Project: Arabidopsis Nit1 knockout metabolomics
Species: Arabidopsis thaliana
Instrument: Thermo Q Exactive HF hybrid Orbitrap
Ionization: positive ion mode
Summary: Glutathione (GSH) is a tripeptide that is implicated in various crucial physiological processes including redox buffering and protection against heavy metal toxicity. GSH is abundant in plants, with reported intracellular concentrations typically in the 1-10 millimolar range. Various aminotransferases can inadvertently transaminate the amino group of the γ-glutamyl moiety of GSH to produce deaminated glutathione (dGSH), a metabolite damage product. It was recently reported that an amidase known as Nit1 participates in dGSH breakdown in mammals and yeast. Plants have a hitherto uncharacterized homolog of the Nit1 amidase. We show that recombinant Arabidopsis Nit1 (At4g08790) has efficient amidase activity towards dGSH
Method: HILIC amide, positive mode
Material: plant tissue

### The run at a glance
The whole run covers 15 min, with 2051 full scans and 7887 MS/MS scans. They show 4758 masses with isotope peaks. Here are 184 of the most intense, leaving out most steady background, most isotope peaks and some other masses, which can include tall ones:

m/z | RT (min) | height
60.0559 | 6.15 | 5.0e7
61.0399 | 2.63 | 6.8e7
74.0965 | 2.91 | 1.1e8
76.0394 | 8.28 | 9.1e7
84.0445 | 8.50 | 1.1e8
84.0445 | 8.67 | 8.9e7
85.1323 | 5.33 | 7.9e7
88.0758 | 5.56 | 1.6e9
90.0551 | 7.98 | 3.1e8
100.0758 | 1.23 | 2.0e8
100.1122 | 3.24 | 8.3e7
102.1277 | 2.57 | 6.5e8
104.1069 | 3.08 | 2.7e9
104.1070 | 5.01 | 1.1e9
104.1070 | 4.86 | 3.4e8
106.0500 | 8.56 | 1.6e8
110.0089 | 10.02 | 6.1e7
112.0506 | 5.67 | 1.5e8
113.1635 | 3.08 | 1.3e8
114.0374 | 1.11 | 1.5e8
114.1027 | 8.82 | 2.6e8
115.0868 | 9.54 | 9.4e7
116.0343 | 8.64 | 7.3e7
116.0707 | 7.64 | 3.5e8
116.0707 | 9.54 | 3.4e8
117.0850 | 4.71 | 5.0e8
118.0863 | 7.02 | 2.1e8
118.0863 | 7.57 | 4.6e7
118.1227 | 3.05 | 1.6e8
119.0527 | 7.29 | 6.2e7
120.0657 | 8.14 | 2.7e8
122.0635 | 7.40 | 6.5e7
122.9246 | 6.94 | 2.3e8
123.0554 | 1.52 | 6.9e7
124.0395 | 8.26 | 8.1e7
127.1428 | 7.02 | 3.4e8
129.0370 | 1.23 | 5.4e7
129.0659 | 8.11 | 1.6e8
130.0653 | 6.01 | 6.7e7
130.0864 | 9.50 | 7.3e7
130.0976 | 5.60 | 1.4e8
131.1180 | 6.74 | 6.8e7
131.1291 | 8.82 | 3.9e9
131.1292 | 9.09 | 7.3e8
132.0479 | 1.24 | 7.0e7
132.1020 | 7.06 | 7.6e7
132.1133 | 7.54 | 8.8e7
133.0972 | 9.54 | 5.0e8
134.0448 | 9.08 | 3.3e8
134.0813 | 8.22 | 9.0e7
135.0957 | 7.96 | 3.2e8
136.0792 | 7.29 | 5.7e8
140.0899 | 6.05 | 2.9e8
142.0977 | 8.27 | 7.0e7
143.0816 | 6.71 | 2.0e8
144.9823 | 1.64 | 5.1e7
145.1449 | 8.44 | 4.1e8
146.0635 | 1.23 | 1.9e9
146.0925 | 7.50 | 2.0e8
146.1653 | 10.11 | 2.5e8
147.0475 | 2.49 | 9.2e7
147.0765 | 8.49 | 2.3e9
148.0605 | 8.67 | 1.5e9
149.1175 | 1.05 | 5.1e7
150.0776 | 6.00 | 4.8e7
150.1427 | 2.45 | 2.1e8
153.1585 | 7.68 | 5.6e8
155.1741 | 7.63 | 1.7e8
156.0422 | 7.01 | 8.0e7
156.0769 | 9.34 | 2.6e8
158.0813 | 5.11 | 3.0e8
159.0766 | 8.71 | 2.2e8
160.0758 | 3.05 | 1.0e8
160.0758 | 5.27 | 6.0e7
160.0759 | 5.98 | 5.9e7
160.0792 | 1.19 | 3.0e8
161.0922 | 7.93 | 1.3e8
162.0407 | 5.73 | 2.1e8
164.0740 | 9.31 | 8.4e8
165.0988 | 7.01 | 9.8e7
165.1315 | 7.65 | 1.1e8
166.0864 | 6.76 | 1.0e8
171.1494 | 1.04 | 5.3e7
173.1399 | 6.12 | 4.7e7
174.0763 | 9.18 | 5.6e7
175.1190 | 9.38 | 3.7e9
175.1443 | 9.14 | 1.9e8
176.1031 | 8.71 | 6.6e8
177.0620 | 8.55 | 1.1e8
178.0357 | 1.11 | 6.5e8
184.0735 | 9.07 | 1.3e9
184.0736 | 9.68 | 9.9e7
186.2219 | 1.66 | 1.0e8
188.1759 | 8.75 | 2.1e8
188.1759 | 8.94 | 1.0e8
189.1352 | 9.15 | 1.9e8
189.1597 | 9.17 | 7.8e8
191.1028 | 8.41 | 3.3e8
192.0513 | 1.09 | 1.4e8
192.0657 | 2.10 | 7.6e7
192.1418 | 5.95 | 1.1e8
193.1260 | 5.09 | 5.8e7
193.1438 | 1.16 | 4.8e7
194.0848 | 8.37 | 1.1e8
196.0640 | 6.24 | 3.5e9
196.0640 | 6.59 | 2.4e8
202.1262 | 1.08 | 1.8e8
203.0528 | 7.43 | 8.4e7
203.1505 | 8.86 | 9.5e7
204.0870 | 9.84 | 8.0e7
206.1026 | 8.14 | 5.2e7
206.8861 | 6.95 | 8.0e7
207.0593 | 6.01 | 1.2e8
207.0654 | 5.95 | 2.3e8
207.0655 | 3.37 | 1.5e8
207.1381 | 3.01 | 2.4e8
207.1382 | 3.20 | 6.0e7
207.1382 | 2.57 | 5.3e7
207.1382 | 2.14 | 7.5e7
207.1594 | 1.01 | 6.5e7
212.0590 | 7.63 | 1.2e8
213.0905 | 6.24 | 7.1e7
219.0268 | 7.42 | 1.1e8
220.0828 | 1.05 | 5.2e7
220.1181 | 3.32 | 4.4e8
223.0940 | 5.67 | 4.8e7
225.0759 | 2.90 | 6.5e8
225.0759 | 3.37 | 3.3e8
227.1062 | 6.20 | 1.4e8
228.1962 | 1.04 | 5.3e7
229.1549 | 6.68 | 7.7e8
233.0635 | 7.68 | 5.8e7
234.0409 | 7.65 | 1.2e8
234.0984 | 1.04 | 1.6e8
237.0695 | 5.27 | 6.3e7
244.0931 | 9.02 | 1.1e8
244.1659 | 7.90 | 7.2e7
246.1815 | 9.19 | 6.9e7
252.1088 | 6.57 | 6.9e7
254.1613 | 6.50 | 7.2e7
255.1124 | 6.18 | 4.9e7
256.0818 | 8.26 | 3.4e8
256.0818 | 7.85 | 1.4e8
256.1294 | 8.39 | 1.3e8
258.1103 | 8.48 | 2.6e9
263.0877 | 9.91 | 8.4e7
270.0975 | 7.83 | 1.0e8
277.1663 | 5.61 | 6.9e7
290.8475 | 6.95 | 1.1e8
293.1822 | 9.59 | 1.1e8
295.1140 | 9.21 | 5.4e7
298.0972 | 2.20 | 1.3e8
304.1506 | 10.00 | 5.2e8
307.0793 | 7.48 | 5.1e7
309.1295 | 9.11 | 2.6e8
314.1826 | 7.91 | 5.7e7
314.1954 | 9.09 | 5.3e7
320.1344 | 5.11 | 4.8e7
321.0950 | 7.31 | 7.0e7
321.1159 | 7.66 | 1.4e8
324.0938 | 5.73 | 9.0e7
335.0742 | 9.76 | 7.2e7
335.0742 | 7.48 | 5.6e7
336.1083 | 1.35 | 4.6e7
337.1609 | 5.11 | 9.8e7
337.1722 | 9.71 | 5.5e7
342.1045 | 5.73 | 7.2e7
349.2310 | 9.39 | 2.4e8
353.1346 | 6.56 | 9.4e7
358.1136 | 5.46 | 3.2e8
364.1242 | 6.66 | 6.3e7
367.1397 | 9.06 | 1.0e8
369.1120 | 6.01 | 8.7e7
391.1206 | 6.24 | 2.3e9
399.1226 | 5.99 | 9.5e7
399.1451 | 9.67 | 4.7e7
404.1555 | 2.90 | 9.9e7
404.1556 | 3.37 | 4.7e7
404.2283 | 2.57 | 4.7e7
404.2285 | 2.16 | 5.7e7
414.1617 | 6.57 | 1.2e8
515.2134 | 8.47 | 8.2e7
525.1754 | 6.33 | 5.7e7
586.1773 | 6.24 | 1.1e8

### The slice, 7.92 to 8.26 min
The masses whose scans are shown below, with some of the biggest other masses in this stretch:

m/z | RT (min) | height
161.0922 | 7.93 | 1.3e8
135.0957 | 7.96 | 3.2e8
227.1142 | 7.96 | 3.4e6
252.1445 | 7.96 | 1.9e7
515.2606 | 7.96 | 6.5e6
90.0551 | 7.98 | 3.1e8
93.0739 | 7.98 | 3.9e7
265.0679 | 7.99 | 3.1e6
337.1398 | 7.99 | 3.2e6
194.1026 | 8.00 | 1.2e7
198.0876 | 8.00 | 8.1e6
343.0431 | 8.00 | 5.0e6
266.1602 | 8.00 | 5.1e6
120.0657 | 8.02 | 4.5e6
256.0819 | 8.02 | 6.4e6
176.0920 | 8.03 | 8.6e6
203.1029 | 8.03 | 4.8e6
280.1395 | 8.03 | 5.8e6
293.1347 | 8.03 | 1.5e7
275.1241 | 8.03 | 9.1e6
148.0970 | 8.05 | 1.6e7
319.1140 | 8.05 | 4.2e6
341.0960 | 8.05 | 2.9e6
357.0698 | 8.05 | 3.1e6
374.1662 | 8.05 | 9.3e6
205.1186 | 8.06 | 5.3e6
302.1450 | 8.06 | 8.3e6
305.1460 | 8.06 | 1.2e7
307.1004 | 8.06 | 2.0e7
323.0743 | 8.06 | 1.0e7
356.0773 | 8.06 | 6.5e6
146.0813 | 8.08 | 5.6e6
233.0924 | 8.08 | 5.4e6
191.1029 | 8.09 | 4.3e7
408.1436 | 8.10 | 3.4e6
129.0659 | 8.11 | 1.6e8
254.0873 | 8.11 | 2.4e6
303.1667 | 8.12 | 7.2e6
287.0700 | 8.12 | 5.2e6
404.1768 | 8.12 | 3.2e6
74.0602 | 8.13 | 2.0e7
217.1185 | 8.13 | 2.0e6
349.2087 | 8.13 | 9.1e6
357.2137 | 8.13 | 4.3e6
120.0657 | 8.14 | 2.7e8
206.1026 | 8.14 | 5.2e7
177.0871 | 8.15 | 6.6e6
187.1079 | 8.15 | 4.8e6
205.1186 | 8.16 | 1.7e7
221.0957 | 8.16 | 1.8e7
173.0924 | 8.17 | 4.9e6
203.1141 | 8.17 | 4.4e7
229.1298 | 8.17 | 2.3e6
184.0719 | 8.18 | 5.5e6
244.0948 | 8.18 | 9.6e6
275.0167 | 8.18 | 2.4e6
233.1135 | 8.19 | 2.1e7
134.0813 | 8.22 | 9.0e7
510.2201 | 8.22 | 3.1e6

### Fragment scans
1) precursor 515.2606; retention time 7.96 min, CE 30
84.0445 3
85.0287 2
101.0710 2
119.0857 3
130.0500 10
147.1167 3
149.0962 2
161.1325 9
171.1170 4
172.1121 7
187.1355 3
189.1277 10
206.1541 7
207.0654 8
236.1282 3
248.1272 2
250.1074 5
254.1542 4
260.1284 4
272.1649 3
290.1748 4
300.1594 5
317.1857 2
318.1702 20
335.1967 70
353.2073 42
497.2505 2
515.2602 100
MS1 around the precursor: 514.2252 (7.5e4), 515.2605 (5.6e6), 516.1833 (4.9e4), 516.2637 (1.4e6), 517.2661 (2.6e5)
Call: Best ion formula, uncertain: C24H39N2O10+. (p = 0.59).
Peak formulas, by exact mass: m/z 119.0857 C9H11+; m/z 130.0500 C5H8NO3+; m/z 147.1167 C11H15+; m/z 161.1325 C12H17+; m/z 171.1170 C13H15+; m/z 172.1121 C12H14N+; m/z 189.1277 C13H17O+; m/z 206.1541 C13H20NO+; m/z 207.0654 C11H11O4+; m/z 236.1282 C13H18NO3+; m/z 250.1074 C13H16NO4+; m/z 254.1542 C17H20NO+; m/z 260.1284 C15H18NO3+; m/z 290.1748 C17H24NO3+; m/z 318.1702 C18H24NO4+; m/z 335.1967 C18H27N2O4+; m/z 353.2073 C18H29N2O5+; m/z 515.2602 C24H39N2O10+ precursor

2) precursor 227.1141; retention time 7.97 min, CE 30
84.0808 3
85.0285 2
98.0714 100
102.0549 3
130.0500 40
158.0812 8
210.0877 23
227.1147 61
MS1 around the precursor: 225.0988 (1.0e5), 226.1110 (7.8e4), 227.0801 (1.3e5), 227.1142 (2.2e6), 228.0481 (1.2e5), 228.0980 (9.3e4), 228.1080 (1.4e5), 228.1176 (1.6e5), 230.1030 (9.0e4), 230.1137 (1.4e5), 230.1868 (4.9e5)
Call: C9H15N4O3+; most likely C9H14N4O3 as [M+H]+. No structure assigned. (p = 0.93).
Peak formulas, by exact mass: m/z 98.0714 C4H8N3+; m/z 130.0500 C5H8NO3+; m/z 158.0812 C7H12NO3+; m/z 210.0877 C9H12N3O3+; m/z 227.1147 C9H15N4O3+ precursor
Structure candidates for C9H14N4O3 [M+H]+, most likely first: Cn1nccc1NC(=O)CCC(N)C(=O)O (in silico): 0.17; none of these: 0.83

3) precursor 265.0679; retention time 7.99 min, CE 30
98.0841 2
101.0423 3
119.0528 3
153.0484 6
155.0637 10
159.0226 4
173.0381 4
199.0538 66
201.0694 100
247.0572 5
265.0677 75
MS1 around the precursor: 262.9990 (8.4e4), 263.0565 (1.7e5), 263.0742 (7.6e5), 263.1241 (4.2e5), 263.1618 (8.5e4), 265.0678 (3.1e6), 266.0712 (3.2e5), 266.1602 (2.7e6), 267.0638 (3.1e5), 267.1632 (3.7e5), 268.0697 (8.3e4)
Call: C9H17N2O3S2+; most likely C9H16N2O3S2 as [M+H]+. No structure assigned. (p = 0.99).
Peak formulas, by exact mass: m/z 153.0484 C7H9N2S+; m/z 155.0637 C7H11N2S+; m/z 159.0226 C5H7N2O2S+; m/z 199.0538 C8H11N2O2S+; m/z 201.0694 C8H13N2O2S+; m/z 247.0572 C9H15N2O2S2+; m/z 265.0677 C9H17N2O3S2+ precursor
Structure candidates for C9H16N2O3S2 [M+H]+, most likely first: C[S+]([O-])CCCCNC1=NC(C(=O)O)CS1 (in silico): 0.16; none of these: 0.84

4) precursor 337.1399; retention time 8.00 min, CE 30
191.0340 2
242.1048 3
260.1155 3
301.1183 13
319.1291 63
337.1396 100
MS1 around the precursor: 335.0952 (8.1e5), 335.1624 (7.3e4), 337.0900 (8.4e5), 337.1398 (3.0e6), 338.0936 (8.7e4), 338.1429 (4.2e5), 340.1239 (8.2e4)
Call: C16H21N2O6+; most likely C16H20N2O6 as [M+H]+. No structure assigned. (p = 0.90).
Peak formulas, by exact mass: m/z 301.1183 C16H17N2O4+; m/z 319.1291 C16H19N2O5+; m/z 337.1396 C16H21N2O6+ precursor

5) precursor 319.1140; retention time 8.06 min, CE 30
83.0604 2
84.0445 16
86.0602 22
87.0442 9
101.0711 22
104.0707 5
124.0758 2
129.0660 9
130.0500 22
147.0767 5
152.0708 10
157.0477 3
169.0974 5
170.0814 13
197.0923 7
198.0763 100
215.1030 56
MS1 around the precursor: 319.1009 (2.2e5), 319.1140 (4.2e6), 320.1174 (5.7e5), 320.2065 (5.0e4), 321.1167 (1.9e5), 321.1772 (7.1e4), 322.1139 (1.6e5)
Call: C12H19N2O8+; most likely C12H18N2O8 as [M+H]+. No structure assigned. (p = 0.95).
Peak formulas, by exact mass: m/z 84.0445 C4H6NO+; m/z 86.0602 C4H8NO+; m/z 87.0442 C4H7O2+; m/z 101.0711 C4H9N2O+; m/z 104.0707 C4H10NO2+; m/z 129.0660 C5H9N2O2+; m/z 130.0500 C5H8NO3+; m/z 147.0767 C5H11N2O3+; m/z 152.0708 C8H10NO2+; m/z 169.0974 C8H13N2O2+; m/z 170.0814 C8H12NO3+; m/z 197.0923 C9H13N2O3+; m/z 198.0763 C9H12NO4+; m/z 215.1030 C9H15N2O4+
Structure candidates for C12H18N2O8 [M+H]+, most likely first: NC(=O)CCC(NC(=O)CCCOC(=O)CC(=O)O)C(=O)O (in silico): 0.11; none of these: 0.89

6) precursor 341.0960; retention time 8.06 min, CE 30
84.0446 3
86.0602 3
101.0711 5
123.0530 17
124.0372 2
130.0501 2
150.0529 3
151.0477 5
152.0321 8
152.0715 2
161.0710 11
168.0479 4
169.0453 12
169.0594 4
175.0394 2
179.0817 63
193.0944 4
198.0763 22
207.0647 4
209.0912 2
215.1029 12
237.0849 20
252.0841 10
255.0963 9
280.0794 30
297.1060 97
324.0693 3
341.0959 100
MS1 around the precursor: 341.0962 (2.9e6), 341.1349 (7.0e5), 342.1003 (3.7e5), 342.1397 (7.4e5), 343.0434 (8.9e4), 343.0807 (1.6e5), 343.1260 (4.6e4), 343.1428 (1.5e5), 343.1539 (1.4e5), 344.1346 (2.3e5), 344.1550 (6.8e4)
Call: Elutes with scan 5, and together they fit one molecule, C12H18N2O8, as [M+H]+ there and [M+Na]+ here. That would make the ion C12H18N2NaO8+.
Peak formulas, by exact mass: m/z 101.0711 C4H9N2O+; m/z 123.0530 C4H8N2NaO+; m/z 151.0477 C5H8N2NaO2+; m/z 152.0321 C5H7NNaO3+; m/z 161.0710 C9H9N2O+; m/z 169.0453 C3H9N2O6+; m/z 179.0817 C9H11N2O2+; m/z 193.0944 C8H14N2NaO2+; m/z 198.0763 C9H12NO4+; m/z 207.0647 C11H11O4+; m/z 215.1029 C9H15N2O4+; m/z 237.0849 C9H14N2NaO4+; m/z 252.0841 C10H15NNaO5+; m/z 255.0963 C9H16N2NaO5+; m/z 280.0794 C11H15NNaO6+; m/z 297.1060 C11H18N2NaO6+; m/z 341.0959 C12H18N2NaO8+ precursor

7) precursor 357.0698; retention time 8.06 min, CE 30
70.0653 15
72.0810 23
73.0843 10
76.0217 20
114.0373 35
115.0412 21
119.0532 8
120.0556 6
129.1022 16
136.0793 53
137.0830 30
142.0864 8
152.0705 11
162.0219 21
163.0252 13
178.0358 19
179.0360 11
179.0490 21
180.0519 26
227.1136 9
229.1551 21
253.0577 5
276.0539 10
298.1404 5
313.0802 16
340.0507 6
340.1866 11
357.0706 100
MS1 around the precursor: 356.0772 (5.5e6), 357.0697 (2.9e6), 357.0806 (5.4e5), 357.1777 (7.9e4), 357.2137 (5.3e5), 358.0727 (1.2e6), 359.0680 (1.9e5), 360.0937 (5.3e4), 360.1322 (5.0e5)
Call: Elutes with scan 5, and together they fit one molecule, C12H18N2O8, as [M+H]+ there and [M+K]+ here. Without that clue: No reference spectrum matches. No formula scored well. Mass differences fit CO2 to 313.0802. Small ions: 152.0705 C8H10NO2+, 142.0864 C7H12NO2+, 129.1022 C6H13N2O+, 120.0556 C6H6N3+, 72.0810 C4H10N+, 70.0653 C4H8N+.

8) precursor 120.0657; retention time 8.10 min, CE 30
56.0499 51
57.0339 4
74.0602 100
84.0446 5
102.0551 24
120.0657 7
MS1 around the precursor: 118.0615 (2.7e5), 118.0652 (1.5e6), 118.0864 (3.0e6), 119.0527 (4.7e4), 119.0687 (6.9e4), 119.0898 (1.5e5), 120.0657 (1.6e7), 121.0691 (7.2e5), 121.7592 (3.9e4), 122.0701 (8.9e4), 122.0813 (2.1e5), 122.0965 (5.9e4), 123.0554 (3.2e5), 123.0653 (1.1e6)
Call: The ion is C4H10NO3+. (p = 1.00). Class: Carboxylic acids and derivatives.
Peak formulas, by exact mass: m/z 56.0499 C3H6N+; m/z 74.0602 C3H8NO+; m/z 84.0446 C4H6NO+; m/z 102.0551 C4H8NO2+; m/z 120.0657 C4H10NO3+ precursor

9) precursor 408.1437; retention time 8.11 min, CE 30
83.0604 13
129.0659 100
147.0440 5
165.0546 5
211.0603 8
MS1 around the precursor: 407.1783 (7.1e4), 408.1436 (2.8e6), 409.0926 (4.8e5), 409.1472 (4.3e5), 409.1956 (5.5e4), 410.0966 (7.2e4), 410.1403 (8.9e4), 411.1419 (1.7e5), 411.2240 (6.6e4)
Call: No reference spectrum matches. Tentative formulas, best first: C15H26N3O8S+ 0.83. Top candidate: [M+H]+ of C15H25N3O8S. Assuming C15H26N3O8S+: fragment formulas: 211.0603 C10H11O5+, 165.0546 C9H9O3+, 147.0440 C9H7O2+, 129.0659 C5H9N2O2+, 83.0604 C4H7N2+.

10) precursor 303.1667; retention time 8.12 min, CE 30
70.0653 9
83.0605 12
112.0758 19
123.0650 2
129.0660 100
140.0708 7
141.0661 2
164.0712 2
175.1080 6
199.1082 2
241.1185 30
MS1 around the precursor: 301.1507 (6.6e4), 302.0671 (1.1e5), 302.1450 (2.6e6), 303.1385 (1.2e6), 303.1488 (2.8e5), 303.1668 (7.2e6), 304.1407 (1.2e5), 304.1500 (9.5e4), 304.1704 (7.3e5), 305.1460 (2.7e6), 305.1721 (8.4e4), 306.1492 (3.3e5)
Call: The ion is C12H23N4O5+. (p = 0.96). Class: Carboxylic acids and derivatives.
Peak formulas, by exact mass: m/z 70.0653 C4H8N+; m/z 83.0605 C4H7N2+; m/z 112.0758 C6H10NO+; m/z 129.0660 C5H9N2O2+; m/z 140.0708 C7H10NO2+; m/z 175.1080 C7H15N2O3+; m/z 241.1185 C11H17N2O4+

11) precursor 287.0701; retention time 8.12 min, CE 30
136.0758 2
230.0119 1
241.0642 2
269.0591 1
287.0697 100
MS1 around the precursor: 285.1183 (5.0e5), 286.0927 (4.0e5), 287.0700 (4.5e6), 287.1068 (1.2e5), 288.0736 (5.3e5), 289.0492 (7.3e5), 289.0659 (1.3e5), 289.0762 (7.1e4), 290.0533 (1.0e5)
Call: The ion is C11H15N2O5S+. (p = 0.95).
Peak formulas, by exact mass: m/z 136.0758 C8H10NO+; m/z 230.0119 C8H8NO5S+; m/z 241.0642 C10H13N2O3S+; m/z 269.0591 C11H13N2O4S+; m/z 287.0697 C11H15N2O5S+ precursor

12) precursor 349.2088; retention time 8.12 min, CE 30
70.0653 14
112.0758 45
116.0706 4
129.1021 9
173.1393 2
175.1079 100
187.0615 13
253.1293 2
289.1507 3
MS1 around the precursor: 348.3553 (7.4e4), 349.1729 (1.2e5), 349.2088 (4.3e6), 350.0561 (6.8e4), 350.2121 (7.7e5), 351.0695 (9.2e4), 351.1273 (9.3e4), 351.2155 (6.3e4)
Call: The ion is C14H29N4O6+. (p = 0.99).
Peak formulas, by exact mass: m/z 70.0653 C4H8N+; m/z 112.0758 C6H10NO+; m/z 116.0706 C5H10NO2+; m/z 129.1021 C6H13N2O+; m/z 175.1079 C7H15N2O3+; m/z 187.0615 C9H7N4O+

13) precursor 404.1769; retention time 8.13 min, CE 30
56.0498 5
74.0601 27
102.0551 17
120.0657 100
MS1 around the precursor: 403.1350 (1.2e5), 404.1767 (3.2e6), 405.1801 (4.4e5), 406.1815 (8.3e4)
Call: Best ion formula, uncertain: C14H30NO12+. (p = 0.67).
Peak formulas, by exact mass: m/z 56.0498 C3H6N+; m/z 74.0601 C3H8NO+; m/z 102.0551 C4H8NO2+; m/z 120.0657 C4H10NO3+

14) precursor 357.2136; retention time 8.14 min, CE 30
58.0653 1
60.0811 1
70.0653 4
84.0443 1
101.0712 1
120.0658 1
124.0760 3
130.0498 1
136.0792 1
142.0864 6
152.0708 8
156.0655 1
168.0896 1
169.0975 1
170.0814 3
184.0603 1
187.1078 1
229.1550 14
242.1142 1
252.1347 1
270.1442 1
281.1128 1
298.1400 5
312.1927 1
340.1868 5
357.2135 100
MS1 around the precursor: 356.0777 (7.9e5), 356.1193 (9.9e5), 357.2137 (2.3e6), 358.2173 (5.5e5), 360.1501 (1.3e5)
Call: Best ion formula, uncertain: C16H29N4O5+. (p = 0.87).
Peak formulas, by exact mass: m/z 58.0653 C3H8N+; m/z 60.0811 C3H10N+; m/z 70.0653 C4H8N+; m/z 84.0443 C4H6NO+; m/z 101.0712 C4H9N2O+; m/z 120.0658 C4H10NO3+; m/z 124.0760 C7H10NO+; m/z 130.0498 C5H8NO3+; m/z 142.0864 C7H12NO2+; m/z 152.0708 C8H10NO2+; m/z 156.0655 C7H10NO3+; m/z 169.0975 C8H13N2O2+; m/z 170.0814 C8H12NO3+; m/z 184.0603 C8H10NO4+; m/z 187.1078 C8H15N2O3+; m/z 229.1550 C11H21N2O3+; m/z 242.1142 C10H16N3O4+; m/z 252.1347 C12H18N3O3+; m/z 298.1400 C13H20N3O5+; m/z 312.1927 C15H26N3O4+; m/z 340.1868 C16H26N3O5+; m/z 357.2135 C16H29N4O5+ precursor

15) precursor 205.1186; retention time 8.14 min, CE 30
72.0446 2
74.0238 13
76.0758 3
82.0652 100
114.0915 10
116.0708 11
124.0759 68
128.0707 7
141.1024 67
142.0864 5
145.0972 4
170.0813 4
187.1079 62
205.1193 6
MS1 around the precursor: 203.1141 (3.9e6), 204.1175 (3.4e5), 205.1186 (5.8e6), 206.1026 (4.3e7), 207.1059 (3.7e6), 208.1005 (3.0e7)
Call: C8H17N2O4+; most likely C8H16N2O4 as [M+H]+. No structure assigned. (p = 0.99).
Peak formulas, by exact mass: m/z 74.0238 C2H4NO2+; m/z 82.0652 C5H8N+; m/z 114.0915 C6H12NO+; m/z 116.0708 C5H10NO2+; m/z 124.0759 C7H10NO+; m/z 128.0707 C6H10NO2+; m/z 141.1024 C7H13N2O+; m/z 142.0864 C7H12NO2+; m/z 170.0813 C8H12NO3+; m/z 187.1079 C8H15N2O3+; m/z 205.1193 C8H17N2O4+ precursor
Structure candidates for C8H16N2O4 [M+H]+, most likely first: CC(=O)NCCC(O)CC(N)C(=O)O (in silico): 0.16; N6-Acetyl-5S-hydroxy-lysine, CC(=O)NCC(O)CCC(N)C(=O)O: 0.10; none of these: 0.74

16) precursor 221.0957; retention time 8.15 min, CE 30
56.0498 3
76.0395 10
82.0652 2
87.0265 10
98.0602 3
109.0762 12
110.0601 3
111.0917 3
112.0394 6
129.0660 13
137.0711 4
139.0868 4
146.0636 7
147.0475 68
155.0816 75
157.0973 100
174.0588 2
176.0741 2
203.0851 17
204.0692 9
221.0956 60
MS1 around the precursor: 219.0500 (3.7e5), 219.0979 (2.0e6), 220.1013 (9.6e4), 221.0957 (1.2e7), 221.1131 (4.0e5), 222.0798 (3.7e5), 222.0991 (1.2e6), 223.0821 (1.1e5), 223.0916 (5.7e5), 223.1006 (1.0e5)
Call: C8H17N2O3S+; most likely C8H16N2O3S as [M+H]+. No structure assigned. (p = 0.87).
Peak formulas, by exact mass: m/z 76.0395 C2H6NO2+; m/z 87.0265 C4H7S+; m/z 109.0762 C6H9N2+; m/z 112.0394 C5H6NO2+; m/z 129.0660 C5H9N2O2+; m/z 137.0711 C7H9N2O+; m/z 146.0636 C6H12NOS+; m/z 147.0475 C6H11O2S+; m/z 155.0816 C7H11N2O2+; m/z 157.0973 C7H13N2O2+; m/z 203.0851 C8H15N2O2S+; m/z 204.0692 C8H14NO3S+; m/z 221.0956 C8H17N2O3S+ precursor

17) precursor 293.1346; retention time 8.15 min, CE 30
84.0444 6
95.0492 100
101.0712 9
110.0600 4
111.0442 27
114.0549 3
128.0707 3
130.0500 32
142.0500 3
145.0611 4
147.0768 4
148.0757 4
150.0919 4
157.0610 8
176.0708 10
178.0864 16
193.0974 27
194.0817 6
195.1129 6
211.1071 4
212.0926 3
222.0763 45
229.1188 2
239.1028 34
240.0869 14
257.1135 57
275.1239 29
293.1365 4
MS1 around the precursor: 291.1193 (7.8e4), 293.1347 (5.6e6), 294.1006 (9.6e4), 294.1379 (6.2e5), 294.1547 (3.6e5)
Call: C11H21N2O7+; most likely C11H20N2O7 as [M+H]+. No structure assigned. (p = 0.98).
Peak formulas, by exact mass: m/z 84.0444 C4H6NO+; m/z 95.0492 C6H7O+; m/z 101.0712 C4H9N2O+; m/z 110.0600 C6H8NO+; m/z 111.0442 C6H7O2+; m/z 130.0500 C5H8NO3+; m/z 145.0611 C5H9N2O3+; m/z 150.0919 C9H12NO+; m/z 157.0610 C6H9N2O3+; m/z 176.0708 C10H10NO2+; m/z 178.0864 C10H12NO2+; m/z 193.0974 C10H13N2O2+; m/z 194.0817 C10H12NO3+; m/z 195.1129 C10H15N2O2+; m/z 222.0763 C11H12NO4+; m/z 239.1028 C11H15N2O4+; m/z 240.0869 C11H14NO5+; m/z 257.1135 C11H17N2O5+; m/z 275.1239 C11H19N2O6+; m/z 293.1365 C11H21N2O7+ precursor

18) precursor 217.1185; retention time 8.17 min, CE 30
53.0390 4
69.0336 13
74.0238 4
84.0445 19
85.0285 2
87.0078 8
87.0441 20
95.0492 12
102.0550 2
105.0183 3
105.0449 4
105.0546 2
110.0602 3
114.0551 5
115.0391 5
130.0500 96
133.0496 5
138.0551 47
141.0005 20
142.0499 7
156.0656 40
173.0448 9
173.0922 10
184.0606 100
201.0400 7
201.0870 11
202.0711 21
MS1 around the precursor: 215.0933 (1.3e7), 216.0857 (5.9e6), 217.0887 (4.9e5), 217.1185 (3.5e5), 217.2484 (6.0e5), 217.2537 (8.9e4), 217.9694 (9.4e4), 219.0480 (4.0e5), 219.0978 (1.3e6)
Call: C9H17N2O4+; most likely C9H16N2O4 as [M+H]+. No structure assigned. (p = 0.85) Class: Carboxylic acids and derivatives. The spectrum may be mixed.
Peak formulas, by exact mass: m/z 69.0336 C4H5O+; m/z 74.0238 C2H4NO2+; m/z 84.0445 C4H6NO+; m/z 87.0078 C3H3O3+; m/z 87.0441 C4H7O2+; m/z 95.0492 C6H7O+; m/z 105.0449 C6H5N2+; m/z 114.0551 C5H8NO2+; m/z 115.0391 C5H7O3+; m/z 130.0500 C5H8NO3+; m/z 133.0496 C5H9O4+; m/z 138.0551 C7H8NO2+; m/z 142.0499 C6H8NO3+; m/z 156.0656 C7H10NO3+; m/z 173.0922 C7H13N2O3+; m/z 201.0870 C8H13N2O4+

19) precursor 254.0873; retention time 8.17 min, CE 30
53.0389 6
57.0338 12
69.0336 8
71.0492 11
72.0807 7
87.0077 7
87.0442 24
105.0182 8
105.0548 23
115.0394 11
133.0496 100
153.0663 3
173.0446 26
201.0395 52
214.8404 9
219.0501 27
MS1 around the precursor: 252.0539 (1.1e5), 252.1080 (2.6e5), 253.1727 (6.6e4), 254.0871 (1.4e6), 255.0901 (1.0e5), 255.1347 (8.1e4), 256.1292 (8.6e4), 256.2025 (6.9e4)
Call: C8H16NO8+; most likely C8H12O8 as [M+NH4]+. No structure assigned. (p = 1.00).
Peak formulas, by exact mass: m/z 53.0389 C4H5+; m/z 57.0338 C3H5O+; m/z 69.0336 C4H5O+; m/z 71.0492 C4H7O+; m/z 87.0077 C3H3O3+; m/z 87.0442 C4H7O2+; m/z 105.0182 C3H5O4+; m/z 105.0548 C4H9O3+; m/z 115.0394 C5H7O3+; m/z 133.0496 C5H9O4+; m/z 173.0446 C7H9O5+; m/z 201.0395 C8H9O6+; m/z 219.0501 C8H11O7+

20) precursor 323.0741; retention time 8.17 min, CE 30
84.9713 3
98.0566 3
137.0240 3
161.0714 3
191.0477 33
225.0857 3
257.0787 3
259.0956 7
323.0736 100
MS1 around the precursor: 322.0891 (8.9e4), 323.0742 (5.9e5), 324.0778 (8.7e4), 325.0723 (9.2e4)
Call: C10H20KO9+; most likely C10H20O9 as [M+K]+. No structure assigned. This ion alone may not settle the call. (p = 0.92).
Peak formulas, by exact mass: m/z 137.0240 C7H5O3+; m/z 191.0477 C9H12KO2+; m/z 323.0736 C10H20KO9+ precursor

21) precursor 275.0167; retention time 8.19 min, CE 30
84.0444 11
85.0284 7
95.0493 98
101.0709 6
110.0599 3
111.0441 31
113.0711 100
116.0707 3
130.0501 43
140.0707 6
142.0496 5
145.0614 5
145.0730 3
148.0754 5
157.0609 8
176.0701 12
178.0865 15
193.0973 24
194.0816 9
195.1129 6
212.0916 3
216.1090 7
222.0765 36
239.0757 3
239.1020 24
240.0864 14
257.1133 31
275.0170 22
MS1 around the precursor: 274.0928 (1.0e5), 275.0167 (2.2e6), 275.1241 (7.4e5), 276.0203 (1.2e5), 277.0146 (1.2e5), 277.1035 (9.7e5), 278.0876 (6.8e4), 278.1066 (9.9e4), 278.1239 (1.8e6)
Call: The ion is C8H12KO8+. This ion alone may not settle the call. Much of the strong signal is not assigned to this ion.

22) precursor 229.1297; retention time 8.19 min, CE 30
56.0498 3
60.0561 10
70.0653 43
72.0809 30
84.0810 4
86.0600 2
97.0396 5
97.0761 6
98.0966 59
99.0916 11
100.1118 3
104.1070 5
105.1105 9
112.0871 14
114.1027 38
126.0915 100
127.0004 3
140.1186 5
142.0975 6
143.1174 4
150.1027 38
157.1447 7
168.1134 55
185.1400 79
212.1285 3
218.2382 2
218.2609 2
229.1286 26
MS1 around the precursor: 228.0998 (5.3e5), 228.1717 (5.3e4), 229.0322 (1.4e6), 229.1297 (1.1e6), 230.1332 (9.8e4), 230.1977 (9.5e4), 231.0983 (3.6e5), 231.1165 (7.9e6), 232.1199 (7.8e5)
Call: C9H17N4O3+; most likely C9H16N4O3 as [M+H]+. No structure assigned. (p = 0.97).
Peak formulas, by exact mass: m/z 70.0653 C4H8N+; m/z 72.0809 C4H10N+; m/z 84.0810 C5H10N+; m/z 97.0396 C4H5N2O+; m/z 97.0761 C5H9N2+; m/z 98.0966 C6H12N+; m/z 99.0916 C5H11N2+; m/z 104.1070 C5H14NO+; m/z 112.0871 C5H10N3+; m/z 114.1027 C5H12N3+; m/z 126.0915 C7H12NO+; m/z 140.1186 C7H14N3+; m/z 142.0975 C6H12N3O+; m/z 143.1174 C7H15N2O+; m/z 150.1027 C8H12N3+; m/z 157.1447 C7H17N4+; m/z 168.1134 C8H14N3O+; m/z 185.1400 C8H17N4O+; m/z 229.1286 C9H17N4O3+ precursor

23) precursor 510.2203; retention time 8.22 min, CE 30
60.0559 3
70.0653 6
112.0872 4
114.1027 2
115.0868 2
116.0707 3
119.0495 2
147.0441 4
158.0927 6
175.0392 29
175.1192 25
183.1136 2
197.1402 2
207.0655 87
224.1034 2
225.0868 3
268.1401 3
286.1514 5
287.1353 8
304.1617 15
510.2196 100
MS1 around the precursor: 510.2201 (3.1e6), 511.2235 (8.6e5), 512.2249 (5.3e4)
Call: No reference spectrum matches. Tentative formulas, best first: C22H32N5O9+ 0.43. Small ions: 158.0927 C6H12N3O2+, 70.0653 C4H8N+.

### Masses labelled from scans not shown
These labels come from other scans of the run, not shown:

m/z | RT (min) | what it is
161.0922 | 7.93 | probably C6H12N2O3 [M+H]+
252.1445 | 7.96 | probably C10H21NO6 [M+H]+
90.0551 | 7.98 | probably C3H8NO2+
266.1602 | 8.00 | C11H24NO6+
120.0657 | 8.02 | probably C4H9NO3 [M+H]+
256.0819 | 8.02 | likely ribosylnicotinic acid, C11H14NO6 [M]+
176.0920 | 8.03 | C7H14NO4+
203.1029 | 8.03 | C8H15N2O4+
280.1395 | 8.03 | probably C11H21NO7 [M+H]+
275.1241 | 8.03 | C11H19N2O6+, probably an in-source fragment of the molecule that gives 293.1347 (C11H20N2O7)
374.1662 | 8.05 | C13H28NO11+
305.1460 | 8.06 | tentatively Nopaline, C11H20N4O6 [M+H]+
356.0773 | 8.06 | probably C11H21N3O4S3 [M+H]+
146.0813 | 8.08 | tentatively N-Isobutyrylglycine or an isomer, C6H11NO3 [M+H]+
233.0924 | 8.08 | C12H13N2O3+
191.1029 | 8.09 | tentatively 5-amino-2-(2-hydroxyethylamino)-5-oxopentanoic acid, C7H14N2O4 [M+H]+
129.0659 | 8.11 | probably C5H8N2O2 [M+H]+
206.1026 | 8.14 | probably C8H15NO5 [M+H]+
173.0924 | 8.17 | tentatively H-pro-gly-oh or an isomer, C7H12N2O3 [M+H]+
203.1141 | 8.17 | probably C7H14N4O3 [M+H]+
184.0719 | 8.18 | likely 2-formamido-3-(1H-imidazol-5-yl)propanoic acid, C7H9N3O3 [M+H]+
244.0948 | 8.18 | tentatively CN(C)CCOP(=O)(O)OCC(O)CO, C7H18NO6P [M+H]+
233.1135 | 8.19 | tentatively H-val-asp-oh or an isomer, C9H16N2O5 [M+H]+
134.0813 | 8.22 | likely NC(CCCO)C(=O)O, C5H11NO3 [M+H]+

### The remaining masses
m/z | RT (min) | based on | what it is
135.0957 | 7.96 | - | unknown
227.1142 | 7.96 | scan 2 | probably C9H14N4O3 [M+H]+
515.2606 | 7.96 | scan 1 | tentatively C24H39N2O10+
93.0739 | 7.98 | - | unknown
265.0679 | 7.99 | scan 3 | probably C9H16N2O3S2 [M+H]+
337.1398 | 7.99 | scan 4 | probably C16H20N2O6 [M+H]+
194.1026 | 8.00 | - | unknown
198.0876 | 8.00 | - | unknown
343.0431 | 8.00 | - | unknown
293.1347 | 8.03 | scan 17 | probably C11H20N2O7 [M+H]+
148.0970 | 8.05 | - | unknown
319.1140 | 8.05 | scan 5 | probably C12H18N2O8 [M+H]+
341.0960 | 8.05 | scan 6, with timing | probably [M+Na]+ of the molecule that gives 319.1140 (C12H18N2O8)
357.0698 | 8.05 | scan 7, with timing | probably [M+K]+ of the molecule that gives 319.1140 (C12H18N2O8)
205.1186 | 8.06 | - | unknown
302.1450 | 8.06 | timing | probably [M+NH4]+ of the molecule that gives 323.0743 (C10H20O9)
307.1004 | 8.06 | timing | probably [M+Na]+ of the molecule that gives 323.0743 (C10H20O9)
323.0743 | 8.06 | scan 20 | probably C10H20O9 [M+K]+
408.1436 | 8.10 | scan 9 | unknown
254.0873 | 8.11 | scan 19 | probably C8H12O8 [M+NH4]+
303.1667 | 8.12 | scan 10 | C12H23N4O5+
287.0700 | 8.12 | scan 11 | C11H15N2O5S+
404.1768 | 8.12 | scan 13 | tentatively C14H30NO12+
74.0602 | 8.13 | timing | probably an in-source fragment of the molecule that gives 120.0657 (C4H10NO3+)
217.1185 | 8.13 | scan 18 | probably C9H16N2O4 [M+H]+ (the spectrum may be mixed)
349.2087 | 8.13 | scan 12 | C14H29N4O6+
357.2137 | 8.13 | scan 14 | tentatively C16H29N4O5+
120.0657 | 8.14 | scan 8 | C4H10NO3+
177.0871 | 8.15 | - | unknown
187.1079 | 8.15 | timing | probably [M+H-H2O]+ of the molecule that gives 205.1186 (C8H16N2O4)
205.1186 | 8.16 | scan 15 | probably C8H16N2O4 [M+H]+
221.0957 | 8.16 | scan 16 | probably C8H16N2O3S [M+H]+
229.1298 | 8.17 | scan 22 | probably C9H16N4O3 [M+H]+
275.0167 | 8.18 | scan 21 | probably C8H12KO8+ (the spectrum may be mixed)
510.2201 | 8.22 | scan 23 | unknown

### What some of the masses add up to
- At 8.03 min, 2 masses probably come from one molecule, C11H20N2O7: 293.1347 [M+H]+ and 275.1241 fragment.
- At 8.05 min, 3 masses probably come from one molecule, C12H18N2O8: 319.1140 [M+H]+, 341.0960 [M+Na]+ and 357.0698 [M+K]+.
- At 8.06 min, 3 masses probably come from one molecule, C10H20O9: 323.0743 [M+K]+, 307.1004 [M+Na]+ and 302.1450 [M+NH4]+.
- At 8.16 min, 2 masses probably come from one molecule, C8H16N2O4: 205.1186 [M+H]+ and 187.1079 [M+H-H2O]+.